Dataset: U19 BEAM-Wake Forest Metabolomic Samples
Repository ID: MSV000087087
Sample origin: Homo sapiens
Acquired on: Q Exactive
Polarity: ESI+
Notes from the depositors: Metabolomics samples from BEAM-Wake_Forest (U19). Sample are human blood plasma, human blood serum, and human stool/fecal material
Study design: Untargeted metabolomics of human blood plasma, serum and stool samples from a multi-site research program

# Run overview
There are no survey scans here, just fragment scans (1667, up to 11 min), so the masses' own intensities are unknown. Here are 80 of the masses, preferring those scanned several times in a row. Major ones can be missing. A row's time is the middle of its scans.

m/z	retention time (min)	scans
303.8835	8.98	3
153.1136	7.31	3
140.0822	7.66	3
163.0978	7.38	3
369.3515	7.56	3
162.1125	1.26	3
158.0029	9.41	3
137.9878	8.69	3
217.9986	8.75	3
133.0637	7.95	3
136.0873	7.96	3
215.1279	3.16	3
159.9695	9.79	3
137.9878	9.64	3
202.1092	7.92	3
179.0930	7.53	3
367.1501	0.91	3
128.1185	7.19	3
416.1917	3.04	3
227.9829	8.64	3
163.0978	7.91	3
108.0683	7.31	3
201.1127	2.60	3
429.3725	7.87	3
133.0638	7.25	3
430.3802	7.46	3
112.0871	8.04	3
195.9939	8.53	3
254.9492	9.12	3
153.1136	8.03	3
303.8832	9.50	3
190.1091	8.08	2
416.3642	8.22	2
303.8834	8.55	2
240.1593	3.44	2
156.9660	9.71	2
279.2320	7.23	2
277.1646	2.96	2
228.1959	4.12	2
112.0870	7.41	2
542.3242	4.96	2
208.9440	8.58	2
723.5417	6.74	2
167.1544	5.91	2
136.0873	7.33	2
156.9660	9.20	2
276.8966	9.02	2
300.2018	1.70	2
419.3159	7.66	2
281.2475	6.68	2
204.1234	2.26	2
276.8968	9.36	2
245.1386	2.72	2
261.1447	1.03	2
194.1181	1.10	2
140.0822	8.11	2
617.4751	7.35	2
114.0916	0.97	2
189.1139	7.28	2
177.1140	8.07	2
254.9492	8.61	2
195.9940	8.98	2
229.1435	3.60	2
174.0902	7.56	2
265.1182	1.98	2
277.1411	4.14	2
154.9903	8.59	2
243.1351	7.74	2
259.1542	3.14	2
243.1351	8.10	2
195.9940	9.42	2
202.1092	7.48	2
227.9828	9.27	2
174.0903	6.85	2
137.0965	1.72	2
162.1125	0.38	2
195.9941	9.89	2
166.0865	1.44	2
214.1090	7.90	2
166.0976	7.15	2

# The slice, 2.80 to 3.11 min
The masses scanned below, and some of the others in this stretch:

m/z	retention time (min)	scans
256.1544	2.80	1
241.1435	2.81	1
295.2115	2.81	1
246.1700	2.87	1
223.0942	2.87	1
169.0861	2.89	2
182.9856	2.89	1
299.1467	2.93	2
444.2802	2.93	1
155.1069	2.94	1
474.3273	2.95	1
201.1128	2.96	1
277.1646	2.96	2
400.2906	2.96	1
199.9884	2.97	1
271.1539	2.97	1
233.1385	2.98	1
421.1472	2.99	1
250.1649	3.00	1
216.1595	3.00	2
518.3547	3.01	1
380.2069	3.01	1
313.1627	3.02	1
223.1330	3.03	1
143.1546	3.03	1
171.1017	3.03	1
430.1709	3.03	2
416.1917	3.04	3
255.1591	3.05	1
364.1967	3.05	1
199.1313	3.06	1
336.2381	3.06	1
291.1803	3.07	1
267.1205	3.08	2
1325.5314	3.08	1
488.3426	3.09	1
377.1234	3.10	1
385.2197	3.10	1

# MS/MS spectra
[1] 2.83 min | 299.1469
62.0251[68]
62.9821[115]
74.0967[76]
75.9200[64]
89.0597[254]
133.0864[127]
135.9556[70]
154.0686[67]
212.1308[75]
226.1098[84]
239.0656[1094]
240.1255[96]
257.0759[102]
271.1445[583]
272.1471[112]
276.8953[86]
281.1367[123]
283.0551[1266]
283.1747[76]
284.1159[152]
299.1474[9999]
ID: Tentative composition C13H24NaO6+. Another ion of the same compound would help confirm this.

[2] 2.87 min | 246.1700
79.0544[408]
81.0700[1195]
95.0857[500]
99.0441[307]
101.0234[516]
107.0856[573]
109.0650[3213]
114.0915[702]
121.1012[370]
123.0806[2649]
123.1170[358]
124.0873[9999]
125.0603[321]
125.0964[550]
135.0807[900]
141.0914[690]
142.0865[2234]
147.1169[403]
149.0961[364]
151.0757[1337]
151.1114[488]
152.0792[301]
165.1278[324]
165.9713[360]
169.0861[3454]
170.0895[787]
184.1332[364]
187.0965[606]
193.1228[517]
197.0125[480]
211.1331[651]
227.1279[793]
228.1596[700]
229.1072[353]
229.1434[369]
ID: Tentative composition C12H24NO4+.
Peak assignments:
m/z 79.0544 C6H7+
m/z 81.0700 C6H9+
m/z 95.0857 C7H11+
m/z 101.0234 C4H5O3+
m/z 107.0856 C8H11+
m/z 109.0650 C7H9O+
m/z 123.0806 C8H11O+
m/z 125.0964 C8H13O+
m/z 135.0807 C9H11O+
m/z 141.0914 C8H13O2+
m/z 147.1169 C11H15+
m/z 151.0757 C9H11O2+
m/z 151.1114 C10H15O+
m/z 169.0861 C9H13O3+
m/z 187.0965 C9H15O4+
m/z 193.1228 C12H17O2+
m/z 211.1331 C12H19O3+
m/z 228.1596 C12H22NO3+

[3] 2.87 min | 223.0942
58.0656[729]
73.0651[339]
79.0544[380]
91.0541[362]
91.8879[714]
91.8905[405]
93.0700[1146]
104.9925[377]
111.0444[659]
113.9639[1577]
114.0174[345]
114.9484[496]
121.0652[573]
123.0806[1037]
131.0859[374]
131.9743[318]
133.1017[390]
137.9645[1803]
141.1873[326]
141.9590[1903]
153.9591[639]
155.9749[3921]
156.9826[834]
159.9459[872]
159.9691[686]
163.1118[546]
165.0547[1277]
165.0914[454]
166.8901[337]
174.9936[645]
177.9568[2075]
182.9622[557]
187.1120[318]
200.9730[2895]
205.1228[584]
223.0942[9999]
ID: The ion is C10H16NaO4+. Another ion of the same compound would help confirm this. Much of the strong signal is not assigned to this ion.

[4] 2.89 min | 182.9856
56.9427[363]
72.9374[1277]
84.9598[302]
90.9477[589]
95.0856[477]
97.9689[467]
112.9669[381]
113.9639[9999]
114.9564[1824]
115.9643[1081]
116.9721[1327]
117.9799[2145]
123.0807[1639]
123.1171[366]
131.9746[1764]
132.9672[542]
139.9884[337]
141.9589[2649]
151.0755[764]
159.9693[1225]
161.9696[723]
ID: Likely inorganic or metal-containing ion.

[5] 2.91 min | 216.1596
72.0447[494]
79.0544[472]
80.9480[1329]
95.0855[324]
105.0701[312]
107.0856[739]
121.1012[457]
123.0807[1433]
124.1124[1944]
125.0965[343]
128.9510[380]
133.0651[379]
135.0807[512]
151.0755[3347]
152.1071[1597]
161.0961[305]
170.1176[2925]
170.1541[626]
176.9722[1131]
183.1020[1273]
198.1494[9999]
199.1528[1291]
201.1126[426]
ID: C11H22NO3+; most likely C11H21NO3 as [M+H]+. No structure assigned.
Peak assignments:
m/z 72.0447 C3H6NO+
m/z 79.0544 C6H7+
m/z 107.0856 C8H11+
m/z 121.1012 C9H13+
m/z 123.0807 C8H11O+
m/z 124.1124 C8H14N+
m/z 135.0807 C9H11O+
m/z 152.1071 C9H14NO+
m/z 170.1176 C9H16NO2+
m/z 170.1541 C10H20NO+
m/z 198.1494 C11H20NO2+
Candidates for C11H21NO3 [M+H]+, with the chance of each:
9-(ethylamino)-9-oxononanoic acid, CCNC(=O)CCCCCCCC(=O)O (in silico) 8%
CN(C)C(=O)CCCCCCCC(=O)O (in silico) 4%
something else 88%

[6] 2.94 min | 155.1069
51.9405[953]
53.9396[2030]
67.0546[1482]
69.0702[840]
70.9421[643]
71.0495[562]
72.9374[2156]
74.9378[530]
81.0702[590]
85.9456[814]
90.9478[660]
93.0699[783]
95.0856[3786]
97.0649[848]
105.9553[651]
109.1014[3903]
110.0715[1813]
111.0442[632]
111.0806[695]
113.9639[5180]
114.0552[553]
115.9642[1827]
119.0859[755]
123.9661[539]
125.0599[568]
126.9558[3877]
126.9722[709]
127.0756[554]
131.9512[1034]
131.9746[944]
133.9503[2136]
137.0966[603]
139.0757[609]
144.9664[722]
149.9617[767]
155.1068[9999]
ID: C9H15O2+; most likely C9H14O2 as [M+H]+. No structure assigned.

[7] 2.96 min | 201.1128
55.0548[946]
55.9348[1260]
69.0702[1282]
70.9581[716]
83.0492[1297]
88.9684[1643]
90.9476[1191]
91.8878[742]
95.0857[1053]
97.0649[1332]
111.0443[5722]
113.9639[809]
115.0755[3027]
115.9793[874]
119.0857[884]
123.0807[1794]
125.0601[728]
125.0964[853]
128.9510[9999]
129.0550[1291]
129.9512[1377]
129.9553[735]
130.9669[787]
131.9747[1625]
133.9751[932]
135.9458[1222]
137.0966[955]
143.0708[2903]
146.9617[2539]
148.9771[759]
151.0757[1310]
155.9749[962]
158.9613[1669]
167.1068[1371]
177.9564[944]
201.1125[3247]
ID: Tentative composition C10H17O4+.

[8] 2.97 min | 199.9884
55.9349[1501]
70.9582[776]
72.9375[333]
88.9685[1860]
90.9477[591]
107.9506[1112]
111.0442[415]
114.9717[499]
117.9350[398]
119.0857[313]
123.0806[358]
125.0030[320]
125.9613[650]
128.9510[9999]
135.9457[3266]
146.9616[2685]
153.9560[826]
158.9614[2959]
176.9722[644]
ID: Likely inorganic or metal-containing ion.

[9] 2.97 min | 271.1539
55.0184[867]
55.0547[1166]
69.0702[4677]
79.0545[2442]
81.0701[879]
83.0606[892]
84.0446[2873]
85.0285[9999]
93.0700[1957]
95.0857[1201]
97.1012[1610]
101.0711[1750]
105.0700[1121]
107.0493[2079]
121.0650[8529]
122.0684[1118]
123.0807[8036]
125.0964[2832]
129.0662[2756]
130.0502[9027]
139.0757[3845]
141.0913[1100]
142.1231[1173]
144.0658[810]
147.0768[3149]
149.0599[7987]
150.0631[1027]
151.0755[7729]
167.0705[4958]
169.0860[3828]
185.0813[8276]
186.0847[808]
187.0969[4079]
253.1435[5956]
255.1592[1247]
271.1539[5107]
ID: C14H23O5+; most likely C14H22O5 as [M+H]+. No structure assigned.
Peak assignments:
m/z 55.0184 C3H3O+
m/z 55.0547 C4H7+
m/z 69.0702 C5H9+
m/z 79.0545 C6H7+
m/z 81.0701 C6H9+
m/z 85.0285 C4H5O2+
m/z 93.0700 C7H9+
m/z 95.0857 C7H11+
m/z 97.1012 C7H13+
m/z 105.0700 C8H9+
m/z 107.0493 C7H7O+
m/z 121.0650 C8H9O+
m/z 123.0807 C8H11O+
m/z 125.0964 C8H13O+
m/z 139.0757 C8H11O2+
m/z 141.0913 C8H13O2+
m/z 149.0599 C9H9O2+
m/z 151.0755 C9H11O2+
m/z 167.0705 C9H11O3+
m/z 169.0860 C9H13O3+
m/z 185.0813 C9H13O4+
m/z 187.0969 C9H15O4+
m/z 253.1435 C14H21O4+
m/z 271.1539 C14H23O5+ precursor

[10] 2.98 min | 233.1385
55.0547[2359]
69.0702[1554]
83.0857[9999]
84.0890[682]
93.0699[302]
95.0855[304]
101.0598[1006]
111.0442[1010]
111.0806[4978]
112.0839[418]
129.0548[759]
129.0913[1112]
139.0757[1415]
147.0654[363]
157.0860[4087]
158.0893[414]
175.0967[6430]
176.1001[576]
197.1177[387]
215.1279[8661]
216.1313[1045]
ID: [M+H]+ of C11H20O5; a weak lead is 8-(3-hydroxypropoxy)-8-oxooctanoic acid, O=C(O)CCCCCCC(=O)OCCCO or something close to it.
Peak assignments:
m/z 55.0547 C4H7+
m/z 69.0702 C5H9+
m/z 83.0857 C6H11+
m/z 101.0598 C5H9O2+
m/z 111.0442 C6H7O2+
m/z 111.0806 C7H11O+
m/z 129.0548 C6H9O3+
m/z 129.0913 C7H13O2+
m/z 139.0757 C8H11O2+
m/z 157.0860 C8H13O3+
m/z 175.0967 C8H15O4+
m/z 215.1279 C11H19O4+
Candidates for C11H20O5 [M+H]+, with the chance of each:
8-(3-hydroxypropoxy)-8-oxooctanoic acid, O=C(O)CCCCCCC(=O)OCCCO 38%
CC(O)COC(=O)CCCCCCC(=O)O (in silico) 4%
something else 58%

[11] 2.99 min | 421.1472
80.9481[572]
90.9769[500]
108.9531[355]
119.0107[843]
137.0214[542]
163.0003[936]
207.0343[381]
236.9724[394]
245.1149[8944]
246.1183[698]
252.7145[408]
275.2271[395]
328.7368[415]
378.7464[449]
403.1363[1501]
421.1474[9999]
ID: C19H26NaO9+; most likely C19H26O9 as [M+Na]+. No structure assigned.
Peak assignments:
m/z 119.0107 C5H4NaO2+
m/z 137.0214 C5H6NaO3+
m/z 163.0003 C6H4NaO4+
m/z 245.1149 C13H18NaO3+
m/z 403.1363 C19H24NaO8+
m/z 421.1474 C19H26NaO9+ precursor

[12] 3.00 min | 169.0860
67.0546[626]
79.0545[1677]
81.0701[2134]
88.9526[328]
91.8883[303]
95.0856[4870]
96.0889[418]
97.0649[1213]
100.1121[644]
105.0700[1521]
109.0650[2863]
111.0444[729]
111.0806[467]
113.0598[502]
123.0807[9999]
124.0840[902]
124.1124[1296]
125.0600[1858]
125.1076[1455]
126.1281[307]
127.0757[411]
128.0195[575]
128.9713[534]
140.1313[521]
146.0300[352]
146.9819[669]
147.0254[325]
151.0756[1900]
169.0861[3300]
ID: C9H13O3+; most likely C9H12O3 as [M+H]+. No structure assigned.
Peak assignments:
m/z 67.0546 C5H7+
m/z 79.0545 C6H7+
m/z 81.0701 C6H9+
m/z 95.0856 C7H11+
m/z 97.0649 C6H9O+
m/z 105.0700 C8H9+
m/z 109.0650 C7H9O+
m/z 111.0444 C6H7O2+
m/z 111.0806 C7H11O+
m/z 113.0598 C6H9O2+
m/z 123.0807 C8H11O+
m/z 125.0600 C7H9O2+
m/z 127.0757 C7H11O2+
m/z 151.0756 C9H11O2+
m/z 169.0861 C9H13O3+ precursor

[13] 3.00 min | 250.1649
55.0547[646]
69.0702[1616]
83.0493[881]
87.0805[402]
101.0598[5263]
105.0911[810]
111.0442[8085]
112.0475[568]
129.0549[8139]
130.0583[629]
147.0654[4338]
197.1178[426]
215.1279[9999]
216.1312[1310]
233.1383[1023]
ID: Elutes with scan 10, and the two masses fit one molecule, C11H20O5, as [M+H]+ there and [M+NH4]+ here. Without that clue: Tentatively neopentyl glycol adipate, CC(C)(CO)COC(=O)CCCCC(=O)O (C11H20O5, [M+NH4]+). Likely class: Hydroxy acids and derivatives.
Peak assignments:
m/z 55.0547 C4H7+
m/z 69.0702 C5H9+
m/z 83.0493 C5H7O+
m/z 87.0805 C5H11O+
m/z 101.0598 C5H9O2+
m/z 105.0911 C5H13O2+
m/z 111.0442 C6H7O2+
m/z 129.0549 C6H9O3+
m/z 147.0654 C6H11O4+
m/z 197.1178 C11H17O3+
m/z 215.1279 C11H19O4+
m/z 233.1383 C11H21O5+
Candidates for C11H20O5 [M+NH4]+, with the chance of each:
neopentyl glycol adipate, CC(C)(CO)COC(=O)CCCCC(=O)O 64%
6-(2-hydroxypentoxy)-6-oxohexanoic acid, CCCC(O)COC(=O)CCCCC(=O)O 4%
6-(3-hydroxypentoxy)-6-oxohexanoic acid, CCC(O)CCOC(=O)CCCCC(=O)O 4%
6-(5-hydroxypentoxy)-6-oxohexanoic acid, O=C(O)CCCCC(=O)OCCCCCO 3%
something else 25%

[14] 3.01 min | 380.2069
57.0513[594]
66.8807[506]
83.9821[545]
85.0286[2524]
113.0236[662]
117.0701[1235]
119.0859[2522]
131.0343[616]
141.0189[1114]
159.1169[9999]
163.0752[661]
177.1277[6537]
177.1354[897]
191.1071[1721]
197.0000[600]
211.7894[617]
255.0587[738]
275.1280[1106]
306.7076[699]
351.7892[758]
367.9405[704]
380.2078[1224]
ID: The ion is C20H30NO6+.
Peak assignments:
m/z 85.0286 C4H5O2+
m/z 113.0236 C5H5O3+
m/z 117.0701 C9H9+
m/z 119.0859 C9H11+
m/z 131.0343 C5H7O4+
m/z 141.0189 C6H5O4+
m/z 159.1169 C12H15+
m/z 163.0752 C10H11O2+
m/z 177.1277 C12H17O+
m/z 191.1071 C12H15O2+
m/z 275.1280 C16H19O4+
m/z 380.2078 C20H30NO6+ precursor

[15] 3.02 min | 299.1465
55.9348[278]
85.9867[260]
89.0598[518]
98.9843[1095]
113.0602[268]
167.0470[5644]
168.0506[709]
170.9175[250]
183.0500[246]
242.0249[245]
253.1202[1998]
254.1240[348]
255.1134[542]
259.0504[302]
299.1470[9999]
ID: C13H24NaO6+; most likely C13H24O6 as [M+Na]+. No structure assigned. Likely class: Fatty Acyls. Another ion of the same compound would help confirm this.
Peak assignments:
m/z 89.0598 C4H9O2+
m/z 113.0602 C6H9O2+
m/z 299.1470 C13H24NaO6+ precursor

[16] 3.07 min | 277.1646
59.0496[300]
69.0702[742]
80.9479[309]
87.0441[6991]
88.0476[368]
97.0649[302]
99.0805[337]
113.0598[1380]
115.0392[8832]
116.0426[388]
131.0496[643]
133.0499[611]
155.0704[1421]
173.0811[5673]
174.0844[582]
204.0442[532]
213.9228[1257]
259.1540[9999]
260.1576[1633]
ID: Elutes with scan 15, and together they fit one molecule, C13H24O6, as [M+Na]+ there and [M+H]+ here. So this ion is probably C13H25O6+.
Peak assignments:
m/z 69.0702 C5H9+
m/z 87.0441 C4H7O2+
m/z 113.0598 C6H9O2+
m/z 115.0392 C5H7O3+
m/z 131.0496 C9H7O+
m/z 133.0499 C5H9O4+
m/z 173.0811 C8H13O4+
m/z 259.1540 C13H23O5+

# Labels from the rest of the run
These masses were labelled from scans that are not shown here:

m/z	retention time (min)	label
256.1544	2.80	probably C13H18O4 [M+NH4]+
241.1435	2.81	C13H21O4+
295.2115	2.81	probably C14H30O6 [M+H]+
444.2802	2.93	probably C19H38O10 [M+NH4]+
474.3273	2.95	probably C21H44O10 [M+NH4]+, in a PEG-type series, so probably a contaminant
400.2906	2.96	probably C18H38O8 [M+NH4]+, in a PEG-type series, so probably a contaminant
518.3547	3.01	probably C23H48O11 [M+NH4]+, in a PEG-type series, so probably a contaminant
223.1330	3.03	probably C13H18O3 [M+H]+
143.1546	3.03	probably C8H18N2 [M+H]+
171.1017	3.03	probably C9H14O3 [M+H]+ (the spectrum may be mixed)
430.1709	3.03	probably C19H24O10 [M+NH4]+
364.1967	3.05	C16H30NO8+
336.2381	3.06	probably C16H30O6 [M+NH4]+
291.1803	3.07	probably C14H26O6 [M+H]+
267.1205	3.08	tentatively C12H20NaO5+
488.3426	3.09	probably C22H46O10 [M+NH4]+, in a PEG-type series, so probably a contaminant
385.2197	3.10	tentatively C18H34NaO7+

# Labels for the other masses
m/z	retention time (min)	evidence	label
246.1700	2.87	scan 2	tentatively C12H24NO4+
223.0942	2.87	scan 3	probably C10H16NaO4+ (the spectrum may be mixed)
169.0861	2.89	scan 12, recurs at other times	probably C9H12O3 [M+H]+ (perhaps background, or a peak's tail)
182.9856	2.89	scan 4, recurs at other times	probably an inorganic or metal-containing ion (perhaps background, or a peak's tail)
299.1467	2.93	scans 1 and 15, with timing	probably [M+Na]+ of the molecule that gives 277.1646 (C13H24O6)
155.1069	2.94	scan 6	probably C9H14O2 [M+H]+
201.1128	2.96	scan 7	tentatively C10H17O4+
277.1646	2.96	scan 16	probably C13H24O6 [M+H]+
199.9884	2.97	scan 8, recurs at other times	probably an inorganic or metal-containing ion (perhaps background, or a peak's tail)
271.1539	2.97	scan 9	probably C14H22O5 [M+H]+
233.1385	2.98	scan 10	tentatively 8-(3-hydroxypropoxy)-8-oxooctanoic acid or an isomer, C11H20O5 [M+H]+
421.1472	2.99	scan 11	probably C19H26O9 [M+Na]+
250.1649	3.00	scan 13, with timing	tentatively neopentyl glycol adipate, C11H20O5 [M+NH4]+, usually a lab contaminant, though it may just be [M+NH4]+ of the molecule that gives 233.1385 (tentatively 8-(3-hydroxypropoxy)-8-oxooctanoic acid or an isomer)
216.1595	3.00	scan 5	probably C11H21NO3 [M+H]+
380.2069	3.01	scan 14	C20H30NO6+
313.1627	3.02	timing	probably [M+Na]+ of the molecule that gives 291.1803 (C14H26O6)
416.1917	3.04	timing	probably [M+NH4]+ of the molecule that gives 421.1472 (C19H26O9)
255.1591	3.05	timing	probably [M+H-2H2O]+ of the molecule that gives 291.1803 (C14H26O6)
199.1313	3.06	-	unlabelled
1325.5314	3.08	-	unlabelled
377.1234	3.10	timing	probably [M+H-2H2O]+ of the molecule that gives 430.1709 (C19H24O10)

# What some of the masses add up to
- At 2.96 min, 2 masses probably come from one molecule, C13H24O6: 277.1646 [M+H]+ and 299.1467 [M+Na]+.
- At 2.99 min, 2 masses probably come from one molecule, C19H26O9: 421.1472 [M+Na]+ and 416.1917 [M+NH4]+.
- At 3.03 min, 2 masses probably come from one molecule, C19H24O10: 430.1709 [M+NH4]+ and 377.1234 [M+H-2H2O]+.
- At 3.07 min, 3 masses probably come from one molecule, C14H26O6: 291.1803 [M+H]+, 313.1627 [M+Na]+ and 255.1591 [M+H-2H2O]+.